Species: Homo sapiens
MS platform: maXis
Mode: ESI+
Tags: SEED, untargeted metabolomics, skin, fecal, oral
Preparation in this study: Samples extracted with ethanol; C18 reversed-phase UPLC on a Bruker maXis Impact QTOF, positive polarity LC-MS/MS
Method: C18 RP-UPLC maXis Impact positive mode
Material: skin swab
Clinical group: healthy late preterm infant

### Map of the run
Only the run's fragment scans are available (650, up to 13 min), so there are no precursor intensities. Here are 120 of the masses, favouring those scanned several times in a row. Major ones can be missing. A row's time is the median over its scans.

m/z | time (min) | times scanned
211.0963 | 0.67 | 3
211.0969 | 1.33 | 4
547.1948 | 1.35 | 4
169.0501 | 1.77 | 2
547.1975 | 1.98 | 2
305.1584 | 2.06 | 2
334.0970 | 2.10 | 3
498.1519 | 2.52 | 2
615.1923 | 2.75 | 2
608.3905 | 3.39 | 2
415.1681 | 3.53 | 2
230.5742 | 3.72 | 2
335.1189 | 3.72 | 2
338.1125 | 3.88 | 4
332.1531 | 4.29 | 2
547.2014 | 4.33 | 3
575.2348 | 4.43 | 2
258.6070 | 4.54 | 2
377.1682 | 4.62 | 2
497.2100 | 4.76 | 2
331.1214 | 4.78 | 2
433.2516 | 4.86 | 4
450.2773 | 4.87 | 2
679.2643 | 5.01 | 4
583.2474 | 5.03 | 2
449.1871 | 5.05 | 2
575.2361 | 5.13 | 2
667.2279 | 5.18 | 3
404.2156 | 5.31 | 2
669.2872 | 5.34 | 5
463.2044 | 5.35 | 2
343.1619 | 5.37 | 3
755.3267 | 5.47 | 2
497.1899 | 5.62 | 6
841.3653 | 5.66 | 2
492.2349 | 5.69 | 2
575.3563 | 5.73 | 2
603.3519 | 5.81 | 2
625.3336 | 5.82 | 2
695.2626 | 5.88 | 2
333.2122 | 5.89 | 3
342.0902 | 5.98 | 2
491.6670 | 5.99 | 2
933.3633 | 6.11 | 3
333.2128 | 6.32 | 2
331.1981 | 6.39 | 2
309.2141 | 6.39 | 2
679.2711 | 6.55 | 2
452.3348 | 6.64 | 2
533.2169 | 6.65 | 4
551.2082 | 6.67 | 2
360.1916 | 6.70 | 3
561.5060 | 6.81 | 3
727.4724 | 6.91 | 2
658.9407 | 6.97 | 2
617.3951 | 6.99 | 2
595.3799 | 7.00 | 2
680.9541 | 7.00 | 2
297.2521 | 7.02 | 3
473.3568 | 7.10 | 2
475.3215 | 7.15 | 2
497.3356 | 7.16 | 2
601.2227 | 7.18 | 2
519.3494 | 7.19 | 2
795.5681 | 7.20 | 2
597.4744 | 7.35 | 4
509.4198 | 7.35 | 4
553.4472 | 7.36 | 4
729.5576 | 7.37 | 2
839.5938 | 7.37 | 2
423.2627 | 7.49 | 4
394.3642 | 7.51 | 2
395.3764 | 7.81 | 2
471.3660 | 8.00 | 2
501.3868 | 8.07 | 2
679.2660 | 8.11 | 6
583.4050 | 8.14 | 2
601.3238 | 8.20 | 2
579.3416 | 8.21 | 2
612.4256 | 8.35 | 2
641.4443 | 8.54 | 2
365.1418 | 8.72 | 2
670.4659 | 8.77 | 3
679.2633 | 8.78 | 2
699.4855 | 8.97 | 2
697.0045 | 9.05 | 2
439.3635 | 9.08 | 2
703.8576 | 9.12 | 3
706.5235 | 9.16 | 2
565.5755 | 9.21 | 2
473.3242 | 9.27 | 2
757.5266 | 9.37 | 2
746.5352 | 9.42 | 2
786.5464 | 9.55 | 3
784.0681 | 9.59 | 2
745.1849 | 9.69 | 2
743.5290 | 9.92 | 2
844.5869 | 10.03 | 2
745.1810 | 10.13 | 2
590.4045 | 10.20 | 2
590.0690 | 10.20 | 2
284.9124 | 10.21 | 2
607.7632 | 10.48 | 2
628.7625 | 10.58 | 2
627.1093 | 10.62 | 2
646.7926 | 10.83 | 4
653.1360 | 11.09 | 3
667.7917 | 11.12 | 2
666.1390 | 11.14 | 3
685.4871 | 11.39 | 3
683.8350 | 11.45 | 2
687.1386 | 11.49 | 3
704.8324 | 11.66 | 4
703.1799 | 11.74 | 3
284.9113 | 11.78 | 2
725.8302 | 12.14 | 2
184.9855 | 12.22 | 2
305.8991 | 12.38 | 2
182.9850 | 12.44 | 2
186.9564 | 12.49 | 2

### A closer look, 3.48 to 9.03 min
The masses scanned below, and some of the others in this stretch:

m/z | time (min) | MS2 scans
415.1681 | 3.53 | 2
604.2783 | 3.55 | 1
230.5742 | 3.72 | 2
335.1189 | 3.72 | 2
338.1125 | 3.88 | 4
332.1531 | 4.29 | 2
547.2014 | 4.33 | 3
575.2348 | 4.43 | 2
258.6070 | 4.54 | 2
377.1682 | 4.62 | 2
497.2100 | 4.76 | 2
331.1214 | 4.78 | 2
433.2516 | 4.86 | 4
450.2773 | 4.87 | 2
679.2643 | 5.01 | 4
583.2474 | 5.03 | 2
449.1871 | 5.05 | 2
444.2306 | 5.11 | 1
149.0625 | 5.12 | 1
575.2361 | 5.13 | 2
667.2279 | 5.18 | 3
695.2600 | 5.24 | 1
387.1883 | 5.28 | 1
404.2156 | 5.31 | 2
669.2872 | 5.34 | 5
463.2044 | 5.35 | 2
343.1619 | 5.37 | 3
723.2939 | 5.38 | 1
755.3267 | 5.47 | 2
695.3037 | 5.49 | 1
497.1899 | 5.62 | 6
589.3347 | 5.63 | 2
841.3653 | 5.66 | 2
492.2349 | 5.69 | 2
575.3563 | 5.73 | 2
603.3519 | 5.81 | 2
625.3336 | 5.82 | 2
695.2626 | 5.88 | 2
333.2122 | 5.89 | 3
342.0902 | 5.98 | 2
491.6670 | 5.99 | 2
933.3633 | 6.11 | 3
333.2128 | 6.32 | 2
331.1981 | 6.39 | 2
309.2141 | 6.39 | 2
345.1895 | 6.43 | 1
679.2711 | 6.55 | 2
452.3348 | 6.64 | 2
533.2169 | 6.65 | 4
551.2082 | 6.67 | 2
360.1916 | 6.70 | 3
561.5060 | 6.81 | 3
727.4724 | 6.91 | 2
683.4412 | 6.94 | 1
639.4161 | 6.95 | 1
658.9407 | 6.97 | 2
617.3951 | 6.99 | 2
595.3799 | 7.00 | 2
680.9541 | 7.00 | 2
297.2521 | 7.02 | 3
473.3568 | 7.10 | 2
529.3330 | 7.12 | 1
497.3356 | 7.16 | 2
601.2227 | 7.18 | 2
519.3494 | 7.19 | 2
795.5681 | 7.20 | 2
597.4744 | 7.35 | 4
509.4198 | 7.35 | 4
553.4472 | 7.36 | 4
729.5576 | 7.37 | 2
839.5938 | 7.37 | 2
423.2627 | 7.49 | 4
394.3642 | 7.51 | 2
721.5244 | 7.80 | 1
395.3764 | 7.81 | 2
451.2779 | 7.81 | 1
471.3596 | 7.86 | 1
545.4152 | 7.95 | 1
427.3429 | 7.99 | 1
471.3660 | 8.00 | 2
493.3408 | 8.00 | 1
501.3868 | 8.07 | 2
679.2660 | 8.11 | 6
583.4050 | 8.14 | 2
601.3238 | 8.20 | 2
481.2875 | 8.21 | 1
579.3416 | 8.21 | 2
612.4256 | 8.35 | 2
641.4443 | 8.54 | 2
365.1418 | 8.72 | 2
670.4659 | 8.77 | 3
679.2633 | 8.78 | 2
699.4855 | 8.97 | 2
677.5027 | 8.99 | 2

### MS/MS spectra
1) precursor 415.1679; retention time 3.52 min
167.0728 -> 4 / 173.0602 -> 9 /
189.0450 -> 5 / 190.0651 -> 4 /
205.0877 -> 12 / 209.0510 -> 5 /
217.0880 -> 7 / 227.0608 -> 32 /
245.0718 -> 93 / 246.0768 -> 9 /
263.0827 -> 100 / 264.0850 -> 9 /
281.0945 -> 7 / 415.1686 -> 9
Candidate ion formulas, none certain: C22H27N2O4S+ 0.29. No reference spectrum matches.

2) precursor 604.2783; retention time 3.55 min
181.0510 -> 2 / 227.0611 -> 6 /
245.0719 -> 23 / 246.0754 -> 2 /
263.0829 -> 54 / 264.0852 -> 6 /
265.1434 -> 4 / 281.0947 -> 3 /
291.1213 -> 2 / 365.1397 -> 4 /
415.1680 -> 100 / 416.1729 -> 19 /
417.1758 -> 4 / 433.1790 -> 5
Ion formula probably C30H39N5NaO7+. This ion alone may not settle the call.

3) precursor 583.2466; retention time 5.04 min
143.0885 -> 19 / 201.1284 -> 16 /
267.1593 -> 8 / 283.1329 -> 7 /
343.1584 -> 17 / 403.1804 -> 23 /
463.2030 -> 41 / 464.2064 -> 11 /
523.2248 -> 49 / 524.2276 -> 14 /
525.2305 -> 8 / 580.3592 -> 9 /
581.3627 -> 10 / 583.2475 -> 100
Losses from the precursor: C2H4O2 to 523.2248, C6H12O6 to 403.1804. Candidate ion formulas, none certain: C26H39N4O9S+ 0.26. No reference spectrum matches.

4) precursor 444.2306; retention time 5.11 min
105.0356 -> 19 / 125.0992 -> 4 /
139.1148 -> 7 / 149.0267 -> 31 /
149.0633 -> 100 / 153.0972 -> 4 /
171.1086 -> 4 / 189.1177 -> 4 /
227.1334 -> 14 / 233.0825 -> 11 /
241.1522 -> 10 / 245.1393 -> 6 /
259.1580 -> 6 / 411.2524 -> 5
Losses from the precursor: C8H13NO5 to 241.1522. Candidate ion formulas, none certain: C24H34N3O3S+ 0.09. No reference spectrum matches.

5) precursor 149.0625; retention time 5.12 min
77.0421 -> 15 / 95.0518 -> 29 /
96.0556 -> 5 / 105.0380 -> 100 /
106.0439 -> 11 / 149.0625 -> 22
Candidate ion formulas, none certain: C6H13O2S+ 0.38. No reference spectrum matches.

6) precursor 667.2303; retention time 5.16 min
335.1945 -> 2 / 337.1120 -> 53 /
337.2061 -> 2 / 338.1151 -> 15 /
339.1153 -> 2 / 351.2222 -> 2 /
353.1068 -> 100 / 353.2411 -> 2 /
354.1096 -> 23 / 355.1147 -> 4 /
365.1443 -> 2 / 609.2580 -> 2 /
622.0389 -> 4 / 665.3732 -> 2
Candidate ion formulas, none certain: C25H39N4O17+ 0.12. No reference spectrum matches.

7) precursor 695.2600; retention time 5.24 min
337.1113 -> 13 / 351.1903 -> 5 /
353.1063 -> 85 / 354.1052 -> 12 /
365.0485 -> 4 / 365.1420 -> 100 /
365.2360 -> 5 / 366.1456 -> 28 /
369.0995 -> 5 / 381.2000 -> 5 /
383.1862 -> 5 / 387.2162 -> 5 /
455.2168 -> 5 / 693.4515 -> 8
Candidate ion formulas, none certain: C27H43N4O17+ 0.09. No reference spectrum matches.

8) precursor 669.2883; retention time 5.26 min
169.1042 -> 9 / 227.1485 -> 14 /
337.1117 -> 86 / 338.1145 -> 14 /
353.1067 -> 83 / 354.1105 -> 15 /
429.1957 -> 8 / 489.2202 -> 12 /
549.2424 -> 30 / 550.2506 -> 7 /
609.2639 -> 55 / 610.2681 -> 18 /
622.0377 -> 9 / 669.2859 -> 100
Losses from the precursor: C2H4O2 to 609.2639, C6H12O6 to 489.2202. Formula: undetermined. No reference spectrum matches.

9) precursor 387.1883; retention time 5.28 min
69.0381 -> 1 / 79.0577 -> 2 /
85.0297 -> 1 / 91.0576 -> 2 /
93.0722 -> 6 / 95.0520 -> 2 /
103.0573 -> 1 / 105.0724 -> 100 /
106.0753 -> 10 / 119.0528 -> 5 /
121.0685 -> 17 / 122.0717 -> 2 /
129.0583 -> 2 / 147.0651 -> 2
Ion formula probably C19H28N2NaO5+. This ion alone may not settle the call. Much of the strong signal is not assigned to this ion.

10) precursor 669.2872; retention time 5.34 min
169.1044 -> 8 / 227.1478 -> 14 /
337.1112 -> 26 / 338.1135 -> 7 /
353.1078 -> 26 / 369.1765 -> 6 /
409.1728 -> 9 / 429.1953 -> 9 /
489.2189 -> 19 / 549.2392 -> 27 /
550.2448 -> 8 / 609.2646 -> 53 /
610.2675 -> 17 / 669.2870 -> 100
Losses from the precursor: C2H4O2 to 609.2646, C6H12O6 to 489.2189. Formula: undetermined. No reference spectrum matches.

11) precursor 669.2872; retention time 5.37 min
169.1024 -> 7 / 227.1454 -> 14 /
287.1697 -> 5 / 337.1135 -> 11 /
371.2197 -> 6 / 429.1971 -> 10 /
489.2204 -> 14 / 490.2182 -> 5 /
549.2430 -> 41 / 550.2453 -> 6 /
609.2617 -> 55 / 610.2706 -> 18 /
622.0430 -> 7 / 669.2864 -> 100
Losses from the precursor: C2H4O2 to 609.2617, C6H12O6 to 489.2204. Formula: undetermined. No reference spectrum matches.

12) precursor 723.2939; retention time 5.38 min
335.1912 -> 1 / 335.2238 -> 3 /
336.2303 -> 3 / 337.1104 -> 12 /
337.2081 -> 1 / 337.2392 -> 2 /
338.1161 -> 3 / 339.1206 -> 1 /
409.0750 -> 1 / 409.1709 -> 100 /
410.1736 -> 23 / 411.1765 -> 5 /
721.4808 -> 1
Candidate ion formulas, none certain: C29H47N4O17+ 0.11. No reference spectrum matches.

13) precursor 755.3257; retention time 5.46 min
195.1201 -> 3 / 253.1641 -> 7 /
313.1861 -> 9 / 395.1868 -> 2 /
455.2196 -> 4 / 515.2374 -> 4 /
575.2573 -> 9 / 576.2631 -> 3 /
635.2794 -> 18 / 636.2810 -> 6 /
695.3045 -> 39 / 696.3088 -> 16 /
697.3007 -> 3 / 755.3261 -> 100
Losses from the precursor: C2H4O2 to 695.3045, C6H12O6 to 575.2573. Formula: undetermined. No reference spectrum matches.

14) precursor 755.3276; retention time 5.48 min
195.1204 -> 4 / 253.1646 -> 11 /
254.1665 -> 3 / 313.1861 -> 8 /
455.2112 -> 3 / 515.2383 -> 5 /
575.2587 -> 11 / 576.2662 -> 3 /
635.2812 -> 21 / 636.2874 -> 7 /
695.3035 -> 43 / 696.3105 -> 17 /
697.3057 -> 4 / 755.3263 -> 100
Losses from the precursor: C2H4O2 to 695.3035, C6H12O6 to 575.2587. Formula: undetermined. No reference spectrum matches.

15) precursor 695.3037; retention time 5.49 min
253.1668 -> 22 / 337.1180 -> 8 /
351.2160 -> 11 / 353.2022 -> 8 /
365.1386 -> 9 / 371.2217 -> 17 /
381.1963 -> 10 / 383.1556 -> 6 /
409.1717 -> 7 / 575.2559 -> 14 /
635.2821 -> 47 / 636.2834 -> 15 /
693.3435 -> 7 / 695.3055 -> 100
Losses from the precursor: C2H4O2 to 635.2821. Formula: undetermined. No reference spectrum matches.

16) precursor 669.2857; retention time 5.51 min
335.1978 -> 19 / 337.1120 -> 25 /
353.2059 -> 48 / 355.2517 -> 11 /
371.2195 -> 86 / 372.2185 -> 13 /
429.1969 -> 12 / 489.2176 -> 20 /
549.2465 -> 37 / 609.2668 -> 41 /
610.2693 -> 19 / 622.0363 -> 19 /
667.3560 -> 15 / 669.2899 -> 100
Ion formula probably C34H46NaO12+.
Peak formulas, by exact mass: m/z 353.2059 C21H30NaO3+; m/z 355.2517 C20H35O5+; m/z 429.1969 C17H33O12+; m/z 489.2176 C26H33O9+; m/z 609.2668 C32H42NaO10+; m/z 669.2899 C34H46NaO12+ (precursor)

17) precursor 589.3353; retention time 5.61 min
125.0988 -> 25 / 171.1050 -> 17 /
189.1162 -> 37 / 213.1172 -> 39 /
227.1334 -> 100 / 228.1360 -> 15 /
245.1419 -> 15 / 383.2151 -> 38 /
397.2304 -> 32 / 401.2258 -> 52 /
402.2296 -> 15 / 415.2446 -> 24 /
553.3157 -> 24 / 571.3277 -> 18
Losses from the precursor: H2O to 571.3277, 2 H2O to 553.3157. Formula: undetermined. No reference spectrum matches.

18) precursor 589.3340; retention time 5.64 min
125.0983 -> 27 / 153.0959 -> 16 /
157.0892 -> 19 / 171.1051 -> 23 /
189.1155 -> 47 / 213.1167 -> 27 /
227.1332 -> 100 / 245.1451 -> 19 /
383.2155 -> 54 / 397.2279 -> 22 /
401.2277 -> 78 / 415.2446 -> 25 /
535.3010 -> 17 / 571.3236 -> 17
Losses from the precursor: H2O to 571.3236, 3 H2O to 535.3010. Candidate ion formulas, none certain: C38H42FN4O+ 0.17. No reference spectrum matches.

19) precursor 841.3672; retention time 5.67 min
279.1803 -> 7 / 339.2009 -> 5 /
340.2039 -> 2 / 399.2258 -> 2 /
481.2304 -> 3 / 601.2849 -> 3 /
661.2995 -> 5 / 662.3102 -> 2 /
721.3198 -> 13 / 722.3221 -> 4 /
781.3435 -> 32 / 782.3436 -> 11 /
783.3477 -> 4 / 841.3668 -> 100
Losses from the precursor: C2H4O2 to 781.3435, C6H12O6 to 661.2995. Formula: undetermined. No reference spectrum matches.

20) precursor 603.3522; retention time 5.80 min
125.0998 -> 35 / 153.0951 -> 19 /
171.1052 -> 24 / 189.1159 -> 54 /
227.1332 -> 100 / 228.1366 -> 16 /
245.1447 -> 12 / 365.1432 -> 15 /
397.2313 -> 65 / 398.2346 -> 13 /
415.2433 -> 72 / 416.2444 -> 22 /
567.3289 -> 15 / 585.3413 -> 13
Losses from the precursor: H2O to 585.3413, 2 H2O to 567.3289. Formula: undetermined. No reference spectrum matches.

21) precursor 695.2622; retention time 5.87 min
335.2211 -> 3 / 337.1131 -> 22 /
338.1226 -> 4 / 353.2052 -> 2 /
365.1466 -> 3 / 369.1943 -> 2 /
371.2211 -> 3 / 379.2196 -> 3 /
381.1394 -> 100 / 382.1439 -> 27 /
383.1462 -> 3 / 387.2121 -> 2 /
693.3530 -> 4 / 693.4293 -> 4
Candidate ion formulas, none certain: C27H43N4O17+ 0.09. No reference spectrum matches.

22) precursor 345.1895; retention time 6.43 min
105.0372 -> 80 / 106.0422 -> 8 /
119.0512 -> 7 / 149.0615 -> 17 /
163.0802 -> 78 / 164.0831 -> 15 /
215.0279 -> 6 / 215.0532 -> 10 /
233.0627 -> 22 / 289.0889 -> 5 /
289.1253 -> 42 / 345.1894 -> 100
Losses from the precursor: C4H8 to 289.1253. Candidate ion formulas, none certain: C21H29O2S+ 0.16. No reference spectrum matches.

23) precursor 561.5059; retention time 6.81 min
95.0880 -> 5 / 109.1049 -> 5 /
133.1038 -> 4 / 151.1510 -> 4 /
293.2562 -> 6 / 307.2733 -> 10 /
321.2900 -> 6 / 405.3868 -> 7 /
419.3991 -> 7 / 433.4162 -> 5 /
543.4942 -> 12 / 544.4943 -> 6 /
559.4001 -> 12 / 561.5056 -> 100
Losses from the precursor: H2O to 543.4942. Formula: undetermined. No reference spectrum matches.

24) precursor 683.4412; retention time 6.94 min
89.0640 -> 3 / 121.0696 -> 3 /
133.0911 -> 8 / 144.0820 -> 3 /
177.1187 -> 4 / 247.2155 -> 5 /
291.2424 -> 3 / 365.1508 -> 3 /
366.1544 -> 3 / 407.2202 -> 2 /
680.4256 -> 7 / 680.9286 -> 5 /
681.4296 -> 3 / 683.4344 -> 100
Ion formula probably C35H64NaO11+. This scan alone may not settle the call.

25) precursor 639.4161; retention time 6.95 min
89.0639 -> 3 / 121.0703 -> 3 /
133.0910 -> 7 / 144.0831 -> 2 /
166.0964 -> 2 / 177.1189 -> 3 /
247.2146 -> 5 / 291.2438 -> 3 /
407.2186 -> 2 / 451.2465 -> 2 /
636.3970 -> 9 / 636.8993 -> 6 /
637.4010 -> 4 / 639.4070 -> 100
Ion formula probably C33H60NaO10+. This scan alone may not settle the call.

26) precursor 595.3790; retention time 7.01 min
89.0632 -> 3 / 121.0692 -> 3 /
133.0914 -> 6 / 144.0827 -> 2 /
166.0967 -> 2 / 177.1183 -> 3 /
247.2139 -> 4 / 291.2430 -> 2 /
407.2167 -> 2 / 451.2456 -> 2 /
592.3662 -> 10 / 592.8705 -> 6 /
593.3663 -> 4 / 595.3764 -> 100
Ion formula probably C31H56NaO9+. This scan alone may not settle the call.

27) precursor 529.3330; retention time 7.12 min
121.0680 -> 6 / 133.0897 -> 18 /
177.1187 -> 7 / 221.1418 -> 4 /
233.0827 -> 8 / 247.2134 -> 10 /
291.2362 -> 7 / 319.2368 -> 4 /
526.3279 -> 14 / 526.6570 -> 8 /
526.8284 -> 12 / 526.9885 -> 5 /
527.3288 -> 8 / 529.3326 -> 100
Ion formula probably C26H51NaO7P+. This ion alone may not settle the call.

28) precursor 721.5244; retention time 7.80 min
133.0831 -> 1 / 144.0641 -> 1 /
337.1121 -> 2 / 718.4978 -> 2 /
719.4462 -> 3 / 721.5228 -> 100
Ion formula probably C40H74NaO9+. This ion alone may not settle the call.

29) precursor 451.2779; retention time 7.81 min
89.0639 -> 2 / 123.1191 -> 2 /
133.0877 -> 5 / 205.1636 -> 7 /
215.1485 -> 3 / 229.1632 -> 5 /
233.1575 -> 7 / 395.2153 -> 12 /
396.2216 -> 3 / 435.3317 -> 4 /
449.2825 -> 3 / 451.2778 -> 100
Ion formula probably C27H40NaO4+. This ion alone may not settle the call.

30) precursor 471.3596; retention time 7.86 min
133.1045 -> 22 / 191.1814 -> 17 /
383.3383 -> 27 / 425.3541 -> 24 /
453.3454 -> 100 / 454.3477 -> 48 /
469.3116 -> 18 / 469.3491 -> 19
Ion formula probably C29H47N2O3+. This scan alone may not settle the call.
Peak formulas, by exact mass: m/z 191.1814 C14H23+; m/z 425.3541 C28H45N2O+; m/z 453.3454 C29H45N2O2+

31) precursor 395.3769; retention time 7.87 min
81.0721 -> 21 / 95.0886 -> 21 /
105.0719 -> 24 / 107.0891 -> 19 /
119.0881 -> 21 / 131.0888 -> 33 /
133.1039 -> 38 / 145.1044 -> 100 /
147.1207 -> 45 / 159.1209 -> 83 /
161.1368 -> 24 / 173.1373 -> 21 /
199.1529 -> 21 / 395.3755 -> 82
Formula: undetermined. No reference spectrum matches.

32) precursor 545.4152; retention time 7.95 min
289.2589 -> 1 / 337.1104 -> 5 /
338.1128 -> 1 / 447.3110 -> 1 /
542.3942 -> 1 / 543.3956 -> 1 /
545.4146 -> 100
Ion formula probably C32H58NaO5+. This ion alone may not settle the call.

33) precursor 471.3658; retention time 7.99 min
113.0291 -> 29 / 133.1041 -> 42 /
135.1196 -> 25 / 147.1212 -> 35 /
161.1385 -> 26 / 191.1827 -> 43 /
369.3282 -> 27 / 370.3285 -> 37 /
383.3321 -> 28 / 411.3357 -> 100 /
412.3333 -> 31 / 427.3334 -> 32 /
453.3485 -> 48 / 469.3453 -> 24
Ion formula probably C27H51O6+. This scan alone may not settle the call.

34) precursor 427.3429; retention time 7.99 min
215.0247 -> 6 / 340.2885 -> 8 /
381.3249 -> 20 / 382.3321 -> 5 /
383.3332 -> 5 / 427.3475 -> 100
Candidate ion formulas, none certain: C26H43N4O+ 0.39. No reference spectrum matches.

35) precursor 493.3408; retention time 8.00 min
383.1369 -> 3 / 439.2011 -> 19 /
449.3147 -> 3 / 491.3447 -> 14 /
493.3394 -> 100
Ion formula probably C29H46N2NaO3+. This ion alone may not settle the call.

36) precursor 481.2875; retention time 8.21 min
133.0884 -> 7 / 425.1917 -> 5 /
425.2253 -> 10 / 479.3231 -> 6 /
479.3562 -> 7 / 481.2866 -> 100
Ion formula probably C32H37N2O2+. This scan alone may not settle the call.
Ranked candidates for C32H36N2O2 [M+H]+: 0.06 4-[4-(4-butoxyanilino)phenyl]-N-(4-butoxyphenyl)aniline, CCCCOc1ccc(Nc2ccc(-c3ccc(Nc4ccc(OCCCC)cc4)cc3)cc2)cc1; 0.05 CCCCn1c2cc3c(=O)c4c(C)cc(C)cc4n(CCCC)c3cc2c(=O)c2c(C)cc(C)cc21; 0.03 2,5,9-tributyl-12H-quinolino[2,3-b]acridine-7,14-dione, CCCCc1ccc2[nH]c3cc4c(=O)c5cc(CCCC)ccc5n(CCCC)c4cc3c(=O)c2c1; 0.86 something else
Peak formulas, by exact mass: m/z 425.2253 C28H29N2O2+; m/z 481.2866 C32H37N2O2+ (precursor)

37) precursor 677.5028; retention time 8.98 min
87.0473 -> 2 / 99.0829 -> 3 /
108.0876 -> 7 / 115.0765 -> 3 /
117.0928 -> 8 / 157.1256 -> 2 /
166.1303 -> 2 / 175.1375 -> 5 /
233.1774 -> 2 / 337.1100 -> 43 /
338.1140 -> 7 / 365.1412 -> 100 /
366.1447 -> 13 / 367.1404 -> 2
Ion formula probably C37H70N2NaO7+. This scan alone may not settle the call.

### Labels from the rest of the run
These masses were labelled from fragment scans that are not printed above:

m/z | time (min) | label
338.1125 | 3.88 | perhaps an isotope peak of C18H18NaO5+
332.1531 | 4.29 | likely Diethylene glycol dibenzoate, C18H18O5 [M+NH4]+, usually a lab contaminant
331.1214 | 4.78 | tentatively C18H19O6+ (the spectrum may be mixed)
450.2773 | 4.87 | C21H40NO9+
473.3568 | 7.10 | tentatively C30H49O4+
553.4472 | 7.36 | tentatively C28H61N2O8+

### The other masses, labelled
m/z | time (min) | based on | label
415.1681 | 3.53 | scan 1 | unlabelled
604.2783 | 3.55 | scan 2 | tentatively C30H39N5NaO7+
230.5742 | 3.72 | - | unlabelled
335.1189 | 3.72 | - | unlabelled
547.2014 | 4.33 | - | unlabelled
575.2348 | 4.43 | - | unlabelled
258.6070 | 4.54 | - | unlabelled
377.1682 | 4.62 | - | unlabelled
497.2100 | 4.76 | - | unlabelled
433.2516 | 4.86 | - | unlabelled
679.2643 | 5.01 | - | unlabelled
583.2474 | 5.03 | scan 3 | unlabelled
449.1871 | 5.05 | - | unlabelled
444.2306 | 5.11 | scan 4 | unlabelled
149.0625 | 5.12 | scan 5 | unlabelled
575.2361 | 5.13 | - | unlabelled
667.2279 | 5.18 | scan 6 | unlabelled
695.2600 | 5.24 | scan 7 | unlabelled
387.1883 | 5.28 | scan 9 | tentatively C19H28N2NaO5+ (the spectrum may be mixed)
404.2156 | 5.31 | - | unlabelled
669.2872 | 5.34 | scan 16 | tentatively C34H46NaO12+
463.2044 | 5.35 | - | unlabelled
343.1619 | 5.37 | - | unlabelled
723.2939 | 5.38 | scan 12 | unlabelled
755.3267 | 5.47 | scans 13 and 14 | unlabelled
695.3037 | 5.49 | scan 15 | unlabelled
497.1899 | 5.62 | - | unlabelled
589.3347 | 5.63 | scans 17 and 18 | unlabelled
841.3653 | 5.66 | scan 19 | unlabelled
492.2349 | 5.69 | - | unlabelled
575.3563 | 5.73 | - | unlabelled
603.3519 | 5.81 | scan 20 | unlabelled
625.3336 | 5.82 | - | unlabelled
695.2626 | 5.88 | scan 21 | unlabelled
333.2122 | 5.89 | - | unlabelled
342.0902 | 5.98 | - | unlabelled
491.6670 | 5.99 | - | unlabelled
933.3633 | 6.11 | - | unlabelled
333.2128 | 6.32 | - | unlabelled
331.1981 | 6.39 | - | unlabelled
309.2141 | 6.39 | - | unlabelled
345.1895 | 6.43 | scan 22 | unlabelled
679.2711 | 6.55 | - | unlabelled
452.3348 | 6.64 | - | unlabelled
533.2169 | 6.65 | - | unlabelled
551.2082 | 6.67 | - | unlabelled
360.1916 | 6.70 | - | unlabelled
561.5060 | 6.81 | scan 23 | unlabelled
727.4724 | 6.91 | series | probably a PEG-type polymer or detergent, in a series with steps of C2H4O
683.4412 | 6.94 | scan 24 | tentatively C35H64NaO11+, in a PEG-type series, so probably a contaminant
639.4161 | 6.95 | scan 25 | tentatively C33H60NaO10+
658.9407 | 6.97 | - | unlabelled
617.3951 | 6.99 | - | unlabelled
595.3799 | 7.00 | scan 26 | tentatively C31H56NaO9+
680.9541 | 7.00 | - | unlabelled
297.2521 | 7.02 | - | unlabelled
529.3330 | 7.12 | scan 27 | tentatively C26H51NaO7P+
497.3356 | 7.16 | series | probably a PEG-type polymer or detergent, in a series with steps of C2H4O
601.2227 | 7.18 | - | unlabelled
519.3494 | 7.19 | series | probably a PEG-type polymer or detergent, in a series with steps of C2H4O
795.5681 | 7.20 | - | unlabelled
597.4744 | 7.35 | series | probably a PEG-type polymer or detergent, in a series with steps of C2H4O
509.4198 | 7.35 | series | probably a PEG-type polymer or detergent, in a series with steps of C2H4O
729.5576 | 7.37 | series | probably a PEG-type polymer or detergent, in a series with steps of C2H4O
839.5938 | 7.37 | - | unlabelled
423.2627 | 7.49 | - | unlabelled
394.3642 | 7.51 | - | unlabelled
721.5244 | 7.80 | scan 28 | tentatively C40H74NaO9+
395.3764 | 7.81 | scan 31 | unlabelled
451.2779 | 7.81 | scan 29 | tentatively C27H40NaO4+
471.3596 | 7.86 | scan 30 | tentatively C29H47N2O3+
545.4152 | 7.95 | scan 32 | tentatively C32H58NaO5+
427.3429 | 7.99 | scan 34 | unlabelled
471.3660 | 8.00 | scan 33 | tentatively C27H51O6+
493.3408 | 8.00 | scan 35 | tentatively C29H46N2NaO3+
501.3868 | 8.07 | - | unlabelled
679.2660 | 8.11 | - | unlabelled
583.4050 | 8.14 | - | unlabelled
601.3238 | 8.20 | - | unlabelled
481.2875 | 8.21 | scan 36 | tentatively C32H37N2O2+
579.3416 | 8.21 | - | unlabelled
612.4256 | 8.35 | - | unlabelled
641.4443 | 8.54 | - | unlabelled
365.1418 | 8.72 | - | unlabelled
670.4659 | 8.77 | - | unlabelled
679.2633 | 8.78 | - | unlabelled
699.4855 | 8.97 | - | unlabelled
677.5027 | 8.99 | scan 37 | tentatively C37H70N2NaO7+